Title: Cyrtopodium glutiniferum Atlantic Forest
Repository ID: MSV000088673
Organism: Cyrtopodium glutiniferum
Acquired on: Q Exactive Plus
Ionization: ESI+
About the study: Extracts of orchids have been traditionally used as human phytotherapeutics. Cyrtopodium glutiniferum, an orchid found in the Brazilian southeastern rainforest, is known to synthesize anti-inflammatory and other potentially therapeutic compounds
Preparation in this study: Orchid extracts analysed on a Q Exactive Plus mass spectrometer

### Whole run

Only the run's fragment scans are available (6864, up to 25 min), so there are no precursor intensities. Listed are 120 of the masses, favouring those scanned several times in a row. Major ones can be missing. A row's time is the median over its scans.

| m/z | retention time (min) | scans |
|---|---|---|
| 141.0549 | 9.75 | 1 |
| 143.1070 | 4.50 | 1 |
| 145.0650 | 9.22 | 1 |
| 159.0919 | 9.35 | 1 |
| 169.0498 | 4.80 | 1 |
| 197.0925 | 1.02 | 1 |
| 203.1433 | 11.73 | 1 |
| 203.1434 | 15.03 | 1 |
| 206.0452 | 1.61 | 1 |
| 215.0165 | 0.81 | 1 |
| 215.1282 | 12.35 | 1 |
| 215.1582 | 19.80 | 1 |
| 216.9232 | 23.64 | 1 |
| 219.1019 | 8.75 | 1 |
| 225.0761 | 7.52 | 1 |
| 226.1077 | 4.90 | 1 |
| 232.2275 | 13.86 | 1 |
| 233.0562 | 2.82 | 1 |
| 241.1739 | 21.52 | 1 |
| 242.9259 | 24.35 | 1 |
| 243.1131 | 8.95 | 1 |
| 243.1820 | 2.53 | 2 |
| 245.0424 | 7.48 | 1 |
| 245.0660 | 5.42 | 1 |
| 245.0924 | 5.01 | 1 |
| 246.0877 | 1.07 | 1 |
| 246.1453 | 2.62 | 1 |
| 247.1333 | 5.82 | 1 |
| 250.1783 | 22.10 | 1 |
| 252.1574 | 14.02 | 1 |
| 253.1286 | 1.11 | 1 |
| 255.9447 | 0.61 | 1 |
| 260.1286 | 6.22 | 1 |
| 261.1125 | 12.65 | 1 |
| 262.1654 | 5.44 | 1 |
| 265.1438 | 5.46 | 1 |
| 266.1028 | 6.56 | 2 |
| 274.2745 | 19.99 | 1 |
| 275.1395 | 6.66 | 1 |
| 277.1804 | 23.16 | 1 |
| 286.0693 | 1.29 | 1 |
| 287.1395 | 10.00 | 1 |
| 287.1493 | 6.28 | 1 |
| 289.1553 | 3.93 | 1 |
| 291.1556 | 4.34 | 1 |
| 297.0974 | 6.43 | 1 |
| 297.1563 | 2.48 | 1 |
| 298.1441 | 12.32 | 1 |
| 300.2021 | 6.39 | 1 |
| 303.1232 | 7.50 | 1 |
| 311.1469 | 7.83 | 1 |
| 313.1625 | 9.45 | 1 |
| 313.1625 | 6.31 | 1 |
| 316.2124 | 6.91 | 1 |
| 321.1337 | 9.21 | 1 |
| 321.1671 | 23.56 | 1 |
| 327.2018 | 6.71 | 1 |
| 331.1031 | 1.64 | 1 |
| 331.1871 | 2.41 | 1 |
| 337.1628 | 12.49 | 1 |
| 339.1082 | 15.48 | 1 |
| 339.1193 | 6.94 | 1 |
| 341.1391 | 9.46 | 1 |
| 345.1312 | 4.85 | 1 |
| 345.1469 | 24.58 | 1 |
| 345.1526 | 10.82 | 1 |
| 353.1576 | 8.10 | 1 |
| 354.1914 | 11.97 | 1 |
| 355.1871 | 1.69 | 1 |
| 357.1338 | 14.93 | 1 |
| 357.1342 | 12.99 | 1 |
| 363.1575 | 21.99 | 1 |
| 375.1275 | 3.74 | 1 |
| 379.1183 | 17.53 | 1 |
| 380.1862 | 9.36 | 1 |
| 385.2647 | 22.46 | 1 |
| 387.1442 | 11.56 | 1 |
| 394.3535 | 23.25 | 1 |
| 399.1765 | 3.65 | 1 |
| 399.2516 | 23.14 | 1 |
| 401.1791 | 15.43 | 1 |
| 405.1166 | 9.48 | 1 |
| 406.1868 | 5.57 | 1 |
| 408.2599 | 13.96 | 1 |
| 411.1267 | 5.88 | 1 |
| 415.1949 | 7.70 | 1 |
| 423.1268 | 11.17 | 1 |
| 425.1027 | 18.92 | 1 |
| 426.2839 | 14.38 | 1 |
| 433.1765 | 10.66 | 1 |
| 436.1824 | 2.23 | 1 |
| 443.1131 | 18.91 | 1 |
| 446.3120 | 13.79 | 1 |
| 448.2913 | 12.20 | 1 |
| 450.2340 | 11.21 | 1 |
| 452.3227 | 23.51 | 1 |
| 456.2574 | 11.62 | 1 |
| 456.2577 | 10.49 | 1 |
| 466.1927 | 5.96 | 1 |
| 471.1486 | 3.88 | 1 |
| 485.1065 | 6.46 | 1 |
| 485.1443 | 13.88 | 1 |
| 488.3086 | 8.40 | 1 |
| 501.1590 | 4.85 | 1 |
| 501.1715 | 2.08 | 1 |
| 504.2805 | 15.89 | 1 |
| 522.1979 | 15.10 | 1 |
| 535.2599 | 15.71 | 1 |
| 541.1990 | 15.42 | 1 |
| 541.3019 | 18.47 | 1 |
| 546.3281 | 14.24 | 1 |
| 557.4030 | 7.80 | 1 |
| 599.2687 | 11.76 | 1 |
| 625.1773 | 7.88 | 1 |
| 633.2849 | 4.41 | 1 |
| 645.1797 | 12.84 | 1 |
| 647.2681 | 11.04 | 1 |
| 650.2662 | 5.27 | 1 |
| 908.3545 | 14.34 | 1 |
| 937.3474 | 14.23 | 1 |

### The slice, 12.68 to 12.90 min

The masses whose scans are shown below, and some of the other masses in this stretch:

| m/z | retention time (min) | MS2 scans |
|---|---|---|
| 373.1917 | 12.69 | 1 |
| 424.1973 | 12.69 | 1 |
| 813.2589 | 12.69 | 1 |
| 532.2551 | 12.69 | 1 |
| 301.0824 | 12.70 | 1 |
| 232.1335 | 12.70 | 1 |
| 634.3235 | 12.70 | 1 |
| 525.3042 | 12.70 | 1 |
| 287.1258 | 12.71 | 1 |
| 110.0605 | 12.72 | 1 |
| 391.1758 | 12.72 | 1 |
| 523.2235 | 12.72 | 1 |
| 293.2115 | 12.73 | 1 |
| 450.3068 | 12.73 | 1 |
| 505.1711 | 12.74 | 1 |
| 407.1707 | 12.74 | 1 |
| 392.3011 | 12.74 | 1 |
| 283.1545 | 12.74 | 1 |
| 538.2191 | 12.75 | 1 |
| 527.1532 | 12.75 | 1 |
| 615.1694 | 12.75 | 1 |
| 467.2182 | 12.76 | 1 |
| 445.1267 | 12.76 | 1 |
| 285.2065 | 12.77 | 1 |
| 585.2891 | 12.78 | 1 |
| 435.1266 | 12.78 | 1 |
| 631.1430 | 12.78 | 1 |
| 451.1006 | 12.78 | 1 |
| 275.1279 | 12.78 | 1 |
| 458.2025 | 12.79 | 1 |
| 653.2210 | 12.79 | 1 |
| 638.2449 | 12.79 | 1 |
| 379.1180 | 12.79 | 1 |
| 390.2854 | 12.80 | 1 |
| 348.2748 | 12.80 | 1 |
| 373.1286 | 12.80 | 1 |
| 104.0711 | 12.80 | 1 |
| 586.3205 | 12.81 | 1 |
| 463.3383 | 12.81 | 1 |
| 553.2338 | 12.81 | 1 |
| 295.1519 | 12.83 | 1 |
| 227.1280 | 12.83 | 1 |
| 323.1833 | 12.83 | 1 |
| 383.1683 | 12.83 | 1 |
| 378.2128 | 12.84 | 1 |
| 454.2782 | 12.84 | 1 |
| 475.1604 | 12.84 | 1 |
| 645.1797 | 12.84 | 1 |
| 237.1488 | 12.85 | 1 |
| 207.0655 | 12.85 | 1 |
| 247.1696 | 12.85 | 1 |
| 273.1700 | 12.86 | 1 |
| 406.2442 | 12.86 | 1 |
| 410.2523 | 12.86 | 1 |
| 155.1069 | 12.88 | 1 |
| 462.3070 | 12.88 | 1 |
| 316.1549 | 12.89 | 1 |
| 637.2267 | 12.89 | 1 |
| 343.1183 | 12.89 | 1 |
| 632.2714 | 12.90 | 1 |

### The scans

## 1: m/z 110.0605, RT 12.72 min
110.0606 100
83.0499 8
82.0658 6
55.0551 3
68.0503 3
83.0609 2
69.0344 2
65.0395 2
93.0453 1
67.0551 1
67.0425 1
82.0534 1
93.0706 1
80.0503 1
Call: The ion is C6H8NO+.
Annotated peaks: 110.0606 C6H8NO+ (precursor); 83.0499 C5H7O+; 82.0658 C5H8N+; 80.0503 C5H6N+; 69.0344 C4H5O+; 68.0503 C4H6N+; 67.0551 C5H7+; 65.0395 C5H5+; 55.0551 C4H7+

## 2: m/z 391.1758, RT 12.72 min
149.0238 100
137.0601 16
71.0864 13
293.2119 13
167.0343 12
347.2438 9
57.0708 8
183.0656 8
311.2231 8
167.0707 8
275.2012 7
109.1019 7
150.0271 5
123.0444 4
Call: The ion is C21H27O7+. A better scan would help confirm this.
Annotated peaks: 275.2012 C18H27O2+; 183.0656 C9H11O4+; 167.0707 C9H11O3+; 167.0343 C8H7O4+; 149.0238 C8H5O3+; 137.0601 C8H9O2+; 109.1019 C8H13+; 71.0864 C5H11+; 57.0708 C4H9+

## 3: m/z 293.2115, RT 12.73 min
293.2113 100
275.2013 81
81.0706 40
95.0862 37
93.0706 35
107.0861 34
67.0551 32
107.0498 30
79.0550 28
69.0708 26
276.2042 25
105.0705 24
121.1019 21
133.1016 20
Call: The ion is C18H29O3+. Likely class: Fatty Acyls.
Annotated peaks: 293.2113 C18H29O3+ (precursor); 275.2013 C18H27O2+; 133.1016 C10H13+; 121.1019 C9H13+; 107.0861 C8H11+; 107.0498 C7H7O+; 105.0705 C8H9+; 95.0862 C7H11+; 93.0706 C7H9+; 81.0706 C6H9+; 79.0550 C6H7+; 69.0708 C5H9+; 67.0551 C5H7+

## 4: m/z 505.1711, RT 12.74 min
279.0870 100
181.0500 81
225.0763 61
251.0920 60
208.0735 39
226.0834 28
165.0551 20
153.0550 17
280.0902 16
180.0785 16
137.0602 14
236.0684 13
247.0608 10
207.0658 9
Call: Tentative composition C25H29O11+.
Annotated peaks: 279.0870 C14H15O6+; 251.0920 C13H15O5+; 247.0608 C13H11O5+; 236.0684 C12H12O5+•; 225.0763 C11H13O5+; 208.0735 C11H12O4+•; 207.0658 C11H11O4+; 181.0500 C9H9O4+; 180.0785 C10H12O3+•; 165.0551 C9H9O3+; 153.0550 C8H9O3+; 137.0602 C8H9O2+

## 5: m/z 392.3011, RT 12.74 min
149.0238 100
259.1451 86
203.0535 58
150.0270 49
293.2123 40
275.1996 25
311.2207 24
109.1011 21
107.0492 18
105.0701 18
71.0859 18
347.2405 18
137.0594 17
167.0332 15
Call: Small ions: 149.0238 C8H5O3+, 105.0701 C8H9+, 71.0859 C5H11+. Possible markers: 149.0238 (phthalate). Formula: undetermined. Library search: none.

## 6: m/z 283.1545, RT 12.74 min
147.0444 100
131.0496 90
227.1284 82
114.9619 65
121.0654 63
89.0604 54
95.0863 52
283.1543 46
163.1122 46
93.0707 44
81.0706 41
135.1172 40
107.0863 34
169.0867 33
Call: Ion C15H23O5+, likely [M+H]+ of C15H22O5; structure open.
Annotated peaks: 283.1543 C15H23O5+ (precursor); 227.1284 C12H19O4+; 169.0867 C9H13O3+; 163.1122 C11H15O+; 147.0444 C9H7O2+; 135.1172 C10H15+; 131.0496 C9H7O+; 121.0654 C8H9O+; 107.0863 C8H11+; 95.0863 C7H11+; 93.0707 C7H9+; 89.0604 C4H9O2+; 81.0706 C6H9+

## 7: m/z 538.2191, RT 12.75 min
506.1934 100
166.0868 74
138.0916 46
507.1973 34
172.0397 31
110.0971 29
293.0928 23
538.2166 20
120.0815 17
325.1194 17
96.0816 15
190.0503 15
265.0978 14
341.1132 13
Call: Ion C28H32N3O8+, likely [M+H]+ of C28H31N3O8; structure open.
Annotated peaks: 538.2166 C28H32N3O8+ (precursor); 506.1934 C27H28N3O7+; 341.1132 C15H19NO8+•; 325.1194 C18H17N2O4+; 293.0928 C17H13N2O3+; 265.0978 C16H13N2O2+; 190.0503 C10H8NO3+; 172.0397 C10H6NO2+; 166.0868 C9H12NO2+; 138.0916 C8H12NO+; 120.0815 C8H10N+; 110.0971 C7H12N+; 96.0816 C6H10N+

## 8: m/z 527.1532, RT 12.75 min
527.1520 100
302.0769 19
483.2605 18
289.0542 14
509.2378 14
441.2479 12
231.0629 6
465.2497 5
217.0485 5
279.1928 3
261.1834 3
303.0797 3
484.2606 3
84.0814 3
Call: Small ions: 84.0814 C5H10N+. Possible markers: 84.0814 (lysine or pipecolate immonium). Formula: undetermined. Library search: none.

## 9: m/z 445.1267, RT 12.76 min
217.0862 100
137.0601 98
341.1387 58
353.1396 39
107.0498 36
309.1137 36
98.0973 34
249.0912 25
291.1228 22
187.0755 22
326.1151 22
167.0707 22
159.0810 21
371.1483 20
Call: Ion C21H26KO8+, likely [M+K]+ of C21H26O8; structure open. Likely class: Stilbenes. This ion alone may not settle the call.
Annotated peaks: 353.1396 C21H21O5+; 309.1137 C19H17O4+; 217.0862 C13H13O3+; 187.0755 C12H11O2+; 167.0707 C9H11O3+; 159.0810 C11H11O+; 137.0601 C8H9O2+; 107.0498 C7H7O+

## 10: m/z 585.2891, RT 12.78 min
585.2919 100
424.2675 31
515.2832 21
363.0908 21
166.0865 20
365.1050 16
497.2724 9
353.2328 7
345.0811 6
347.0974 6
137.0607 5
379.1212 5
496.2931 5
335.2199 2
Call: Ion C27H46NaO12+, likely [M+Na]+ of C27H46O12; structure open.

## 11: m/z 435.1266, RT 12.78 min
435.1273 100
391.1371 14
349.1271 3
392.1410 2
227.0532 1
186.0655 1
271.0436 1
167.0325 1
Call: Ion C19H24NaO10+, likely [M+Na]+ of C19H24O10; structure open.

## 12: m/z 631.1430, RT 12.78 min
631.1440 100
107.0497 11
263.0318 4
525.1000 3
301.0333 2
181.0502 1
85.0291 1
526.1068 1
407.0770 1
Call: Small ions: 107.0497 C7H7O+, 85.0291 C4H5O2+. Formula: undetermined. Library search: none.

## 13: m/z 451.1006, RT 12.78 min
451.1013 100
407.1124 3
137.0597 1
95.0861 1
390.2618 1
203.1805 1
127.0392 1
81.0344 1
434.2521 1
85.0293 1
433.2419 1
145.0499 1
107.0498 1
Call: Comes out with scan 11, and the two masses fit one molecule, C19H24O10, as [M+Na]+ there and [M+K]+ here. Going by this scan only: Tentative composition C22H20NaO9+. A better scan would help confirm this.
Annotated peaks: 451.1013 C22H20NaO9+ (precursor); 407.1124 C21H20NaO7+; 145.0499 C6H9O4+; 137.0597 C8H9O2+; 127.0392 C6H7O3+; 107.0498 C7H7O+; 95.0861 C7H11+; 85.0293 C4H5O2+; 81.0344 C5H5O+

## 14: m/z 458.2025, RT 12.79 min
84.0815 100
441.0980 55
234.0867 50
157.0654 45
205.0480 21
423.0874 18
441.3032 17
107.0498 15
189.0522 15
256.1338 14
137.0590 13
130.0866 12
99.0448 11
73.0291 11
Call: Small ions: 157.0654 C11H9O+, 130.0866 C6H12NO2+, 107.0498 C7H7O+, 99.0448 C5H7O2+, 84.0815 C5H10N+, 73.0291 C3H5O2+. Possible markers: 84.0815 (lysine or pipecolate immonium). Formula: undetermined. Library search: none.

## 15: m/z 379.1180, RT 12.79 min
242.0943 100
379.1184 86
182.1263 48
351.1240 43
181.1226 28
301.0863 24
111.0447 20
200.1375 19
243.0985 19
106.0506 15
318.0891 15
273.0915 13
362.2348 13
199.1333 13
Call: Tentative composition C22H19O6+.

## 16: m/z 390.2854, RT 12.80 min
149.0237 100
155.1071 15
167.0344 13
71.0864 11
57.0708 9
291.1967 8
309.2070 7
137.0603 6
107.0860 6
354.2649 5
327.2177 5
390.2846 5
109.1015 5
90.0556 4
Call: Tentative composition C20H40NO6+. The call may need more than this one scan.
Annotated peaks: 390.2846 C20H40NO6+ (precursor); 354.2649 C20H36NO4+; 327.2177 C18H31O5+; 309.2070 C18H29O4+; 291.1967 C18H27O3+; 167.0344 C8H7O4+; 155.1071 C9H15O2+; 149.0237 C8H5O3+; 137.0603 C8H9O2+; 109.1015 C8H13+; 107.0860 C8H11+; 71.0864 C5H11+; 57.0708 C4H9+

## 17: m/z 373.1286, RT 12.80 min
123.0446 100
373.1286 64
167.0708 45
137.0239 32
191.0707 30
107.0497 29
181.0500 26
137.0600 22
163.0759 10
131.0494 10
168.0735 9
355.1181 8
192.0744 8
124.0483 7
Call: Tentative composition C20H21O7+.
Annotated peaks: 373.1286 C20H21O7+ (precursor); 191.0707 C11H11O3+; 181.0500 C9H9O4+; 167.0708 C9H11O3+; 163.0759 C10H11O2+; 137.0600 C8H9O2+; 137.0239 C7H5O3+; 131.0494 C9H7O+; 123.0446 C7H7O2+; 107.0497 C7H7O+

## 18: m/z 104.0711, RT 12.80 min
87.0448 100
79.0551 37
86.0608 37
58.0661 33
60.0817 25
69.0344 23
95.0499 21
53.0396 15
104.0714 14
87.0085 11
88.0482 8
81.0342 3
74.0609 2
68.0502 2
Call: Ion C4H10NO2+, likely [M+H]+ of C4H9NO2; structure open.
Annotated peaks: 104.0714 C4H10NO2+ (precursor); 87.0448 C4H7O2+; 86.0608 C4H8NO+; 69.0344 C4H5O+; 60.0817 C3H10N+; 58.0661 C3H8N+
Possible structures for C4H9NO2 [M+H]+ (probability): gamma-Aminobutyric acid, NCCCC(=O)O, p=16%; none of these, p=84%

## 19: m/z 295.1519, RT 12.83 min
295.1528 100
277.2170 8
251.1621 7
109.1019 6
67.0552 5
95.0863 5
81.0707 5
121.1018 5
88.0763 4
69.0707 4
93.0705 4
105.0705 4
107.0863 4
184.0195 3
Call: The ion is C14H24NaO5+. This ion alone may not settle the call.
Annotated peaks: 295.1528 C14H24NaO5+ (precursor); 251.1621 C13H24NaO3+; 121.1018 C9H13+; 109.1019 C8H13+; 107.0863 C8H11+; 105.0705 C8H9+; 95.0863 C7H11+; 93.0705 C7H9+; 81.0707 C6H9+; 69.0707 C5H9+; 67.0552 C5H7+

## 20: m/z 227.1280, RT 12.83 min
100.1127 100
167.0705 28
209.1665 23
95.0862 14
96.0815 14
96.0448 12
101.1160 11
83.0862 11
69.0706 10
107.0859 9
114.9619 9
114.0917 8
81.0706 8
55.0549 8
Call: Ion C12H19O4+, likely [M+H]+ of C12H18O4; structure open.

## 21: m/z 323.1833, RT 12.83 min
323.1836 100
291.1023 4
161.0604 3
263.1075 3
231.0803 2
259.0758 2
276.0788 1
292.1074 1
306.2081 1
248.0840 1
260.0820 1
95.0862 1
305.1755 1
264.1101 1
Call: Tentative composition C16H28NaO5+. This ion alone may not settle the call.

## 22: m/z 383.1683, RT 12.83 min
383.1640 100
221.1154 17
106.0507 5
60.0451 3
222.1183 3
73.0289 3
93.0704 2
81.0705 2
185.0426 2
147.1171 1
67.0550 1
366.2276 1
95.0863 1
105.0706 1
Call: Neutral losses: C6H10O5 to 221.1154. Small ions: 106.0507 C3H8NO3+, 105.0706 C8H9+, 95.0863 C7H11+, 93.0704 C7H9+, 81.0705 C6H9+, 73.0289 C3H5O2+, 67.0550 C5H7+, 60.0451 C2H6NO+. Formula: undetermined. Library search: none.

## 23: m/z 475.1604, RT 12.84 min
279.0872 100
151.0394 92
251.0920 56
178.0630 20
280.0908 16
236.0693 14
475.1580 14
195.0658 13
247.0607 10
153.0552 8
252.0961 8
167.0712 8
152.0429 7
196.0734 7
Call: Tentative composition C24H27O10+.
Annotated peaks: 475.1580 C24H27O10+ (precursor); 279.0872 C14H15O6+; 251.0920 C13H15O5+; 247.0607 C13H11O5+; 236.0693 C12H12O5+•; 195.0658 C10H11O4+; 178.0630 C10H10O3+•; 167.0712 C9H11O3+; 153.0552 C8H9O3+; 151.0394 C8H7O3+

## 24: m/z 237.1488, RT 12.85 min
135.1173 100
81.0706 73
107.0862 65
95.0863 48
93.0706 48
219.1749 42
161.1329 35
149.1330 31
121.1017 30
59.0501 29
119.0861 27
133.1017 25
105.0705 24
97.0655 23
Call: The ion is C14H21O3+.
Annotated peaks: 161.1329 C12H17+; 149.1330 C11H17+; 135.1173 C10H15+; 133.1017 C10H13+; 121.1017 C9H13+; 119.0861 C9H11+; 107.0862 C8H11+; 105.0705 C8H9+; 97.0655 C6H9O+; 95.0863 C7H11+; 93.0706 C7H9+; 81.0706 C6H9+; 59.0501 C3H7O+

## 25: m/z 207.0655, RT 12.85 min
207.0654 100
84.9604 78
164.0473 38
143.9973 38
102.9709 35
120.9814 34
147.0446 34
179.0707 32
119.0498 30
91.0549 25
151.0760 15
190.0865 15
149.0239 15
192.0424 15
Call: The ion is C11H11O4+.
Annotated peaks: 207.0654 C11H11O4+ (precursor); 192.0424 C10H8O4+•; 179.0707 C10H11O3+; 164.0473 C9H8O3+•; 151.0760 C9H11O2+; 149.0239 C8H5O3+; 147.0446 C9H7O2+; 119.0498 C8H7O+; 91.0549 C7H7+

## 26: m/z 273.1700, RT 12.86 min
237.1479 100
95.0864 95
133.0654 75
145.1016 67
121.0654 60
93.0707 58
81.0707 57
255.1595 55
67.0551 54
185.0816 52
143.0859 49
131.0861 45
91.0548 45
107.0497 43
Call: The ion is C14H25O5+.
Annotated peaks: 255.1595 C14H23O4+; 185.0816 C9H13O4+; 145.1016 C11H13+; 143.0859 C11H11+; 133.0654 C9H9O+; 131.0861 C10H11+; 121.0654 C8H9O+; 107.0497 C7H7O+; 95.0864 C7H11+; 93.0707 C7H9+; 91.0548 C7H7+; 81.0707 C6H9+; 67.0551 C5H7+

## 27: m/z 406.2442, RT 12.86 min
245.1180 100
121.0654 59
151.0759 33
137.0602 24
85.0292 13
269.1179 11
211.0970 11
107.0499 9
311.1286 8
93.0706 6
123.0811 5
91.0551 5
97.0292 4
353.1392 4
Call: Tentative formulas, best first: C19H36NO8+, score 0.66. If right, neutral C19H32O8, [M+NH4]+. Under C19H36NO8+: assigned ions: 211.0970 C11H15O4+, 151.0759 C9H11O2+, 137.0602 C8H9O2+, 123.0811 C8H11O+, 121.0654 C8H9O+, 107.0499 C7H7O+, 97.0292 C5H5O2+, 93.0706 C7H9+, 91.0551 C7H7+, 85.0292 C4H5O2+. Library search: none.

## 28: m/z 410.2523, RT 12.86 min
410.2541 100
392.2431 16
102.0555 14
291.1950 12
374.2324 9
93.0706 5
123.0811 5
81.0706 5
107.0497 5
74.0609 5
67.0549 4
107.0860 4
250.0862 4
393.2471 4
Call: Neutral losses: H2O to 392.2431, 2 H2O to 374.2324. Small ions: 123.0811 C8H11O+, 107.0860 C8H11+, 107.0497 C7H7O+, 102.0555 C4H8NO2+, 93.0706 C7H9+, 81.0706 C6H9+, 74.0609 C3H8NO+, 67.0549 C5H7+. Tentative formulas, best first: C20H37NNaO6+, score 0.46. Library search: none.

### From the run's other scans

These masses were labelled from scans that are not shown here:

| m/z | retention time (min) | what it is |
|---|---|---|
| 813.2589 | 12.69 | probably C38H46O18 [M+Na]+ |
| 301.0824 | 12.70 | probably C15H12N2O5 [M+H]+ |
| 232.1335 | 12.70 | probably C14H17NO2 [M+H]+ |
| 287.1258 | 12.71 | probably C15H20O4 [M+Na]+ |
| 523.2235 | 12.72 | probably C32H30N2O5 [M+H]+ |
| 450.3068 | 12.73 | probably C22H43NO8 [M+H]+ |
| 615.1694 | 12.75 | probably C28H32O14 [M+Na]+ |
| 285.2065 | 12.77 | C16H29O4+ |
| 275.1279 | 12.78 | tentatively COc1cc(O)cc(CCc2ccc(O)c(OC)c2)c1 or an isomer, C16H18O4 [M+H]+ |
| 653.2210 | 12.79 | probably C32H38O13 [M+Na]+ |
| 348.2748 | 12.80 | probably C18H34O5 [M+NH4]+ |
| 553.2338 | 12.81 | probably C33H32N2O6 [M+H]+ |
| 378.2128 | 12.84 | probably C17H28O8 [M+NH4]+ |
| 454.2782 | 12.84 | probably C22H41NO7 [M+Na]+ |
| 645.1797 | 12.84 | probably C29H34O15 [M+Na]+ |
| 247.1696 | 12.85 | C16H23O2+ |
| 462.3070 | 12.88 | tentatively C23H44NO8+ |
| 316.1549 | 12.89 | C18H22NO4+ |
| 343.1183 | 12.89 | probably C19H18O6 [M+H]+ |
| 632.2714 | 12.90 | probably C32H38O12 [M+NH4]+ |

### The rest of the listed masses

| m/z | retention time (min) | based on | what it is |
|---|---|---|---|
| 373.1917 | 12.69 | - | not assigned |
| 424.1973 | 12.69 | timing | probably [M+NH4]+ of the molecule that gives 445.1267 (C21H26O8) |
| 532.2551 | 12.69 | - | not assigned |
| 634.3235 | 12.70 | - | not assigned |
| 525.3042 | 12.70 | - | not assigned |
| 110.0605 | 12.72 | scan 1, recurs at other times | C6H8NO+ (perhaps background, or a peak's tail) |
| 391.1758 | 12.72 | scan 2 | probably C21H27O7+ |
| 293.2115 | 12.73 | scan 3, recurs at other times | C18H29O3+ (perhaps background, or a peak's tail) |
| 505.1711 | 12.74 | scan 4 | tentatively C25H29O11+ |
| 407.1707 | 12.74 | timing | probably [M+H]+ of the molecule that gives 445.1267 (C21H26O8) |
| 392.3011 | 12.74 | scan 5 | not assigned |
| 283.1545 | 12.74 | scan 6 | probably C15H22O5 [M+H]+ |
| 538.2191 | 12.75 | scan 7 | probably C28H31N3O8 [M+H]+ |
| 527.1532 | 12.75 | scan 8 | not assigned |
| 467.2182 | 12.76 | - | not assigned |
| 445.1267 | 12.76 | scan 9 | probably C21H26O8 [M+K]+ |
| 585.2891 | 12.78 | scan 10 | probably C27H46O12 [M+Na]+ |
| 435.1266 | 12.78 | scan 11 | probably C19H24O10 [M+Na]+ |
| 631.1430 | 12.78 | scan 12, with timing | probably [M+K]+ of the molecule that gives 615.1694 (C28H32O14) |
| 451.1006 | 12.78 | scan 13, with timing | tentatively C22H20NaO9+, though it may just be [M+K]+ of the molecule that gives 435.1266 (C19H24O10) |
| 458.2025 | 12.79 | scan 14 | not assigned |
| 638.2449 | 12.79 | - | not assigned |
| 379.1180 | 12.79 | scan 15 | tentatively C22H19O6+ |
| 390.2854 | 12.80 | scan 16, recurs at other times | tentatively C20H40NO6+ (perhaps background, or a peak's tail) |
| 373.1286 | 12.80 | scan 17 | tentatively C20H21O7+ |
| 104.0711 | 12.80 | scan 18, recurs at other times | probably C4H9NO2 [M+H]+ (perhaps background, or a peak's tail) |
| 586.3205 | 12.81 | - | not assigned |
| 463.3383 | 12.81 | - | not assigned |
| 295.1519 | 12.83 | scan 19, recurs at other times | probably C14H24NaO5+ (perhaps background, or a peak's tail) |
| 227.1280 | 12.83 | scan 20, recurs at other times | probably C12H18O4 [M+H]+ (perhaps background, or a peak's tail) |
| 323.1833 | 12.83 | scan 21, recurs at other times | tentatively C16H28NaO5+ (perhaps background, or a peak's tail) |
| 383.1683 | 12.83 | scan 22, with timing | probably [M+Na]+ of the molecule that gives 378.2128 (C17H28O8) |
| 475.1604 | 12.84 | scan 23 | tentatively C24H27O10+ |
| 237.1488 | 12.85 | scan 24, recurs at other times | C14H21O3+ (perhaps background, or a peak's tail) |
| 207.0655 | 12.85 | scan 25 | C11H11O4+ |
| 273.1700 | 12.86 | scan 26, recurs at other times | C14H25O5+ (perhaps background, or a peak's tail) |
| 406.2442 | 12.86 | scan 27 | not assigned |
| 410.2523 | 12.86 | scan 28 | not assigned |
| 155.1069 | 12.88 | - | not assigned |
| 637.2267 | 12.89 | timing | probably [M+Na]+ of the molecule that gives 632.2714 (C32H38O12) |

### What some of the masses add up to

- At 12.75 min, 2 masses probably come from one molecule, C28H32O14: 615.1694 [M+Na]+ and 631.1430 [M+K]+.
- At 12.76 min, 3 masses probably come from one molecule, C21H26O8: 445.1267 [M+K]+, 407.1707 [M+H]+ and 424.1973 [M+NH4]+.
- At 12.84 min, 2 masses probably come from one molecule, C17H28O8: 378.2128 [M+NH4]+ and 383.1683 [M+Na]+.
- At 12.90 min, 2 masses probably come from one molecule, C32H38O12: 632.2714 [M+NH4]+ and 637.2267 [M+Na]+.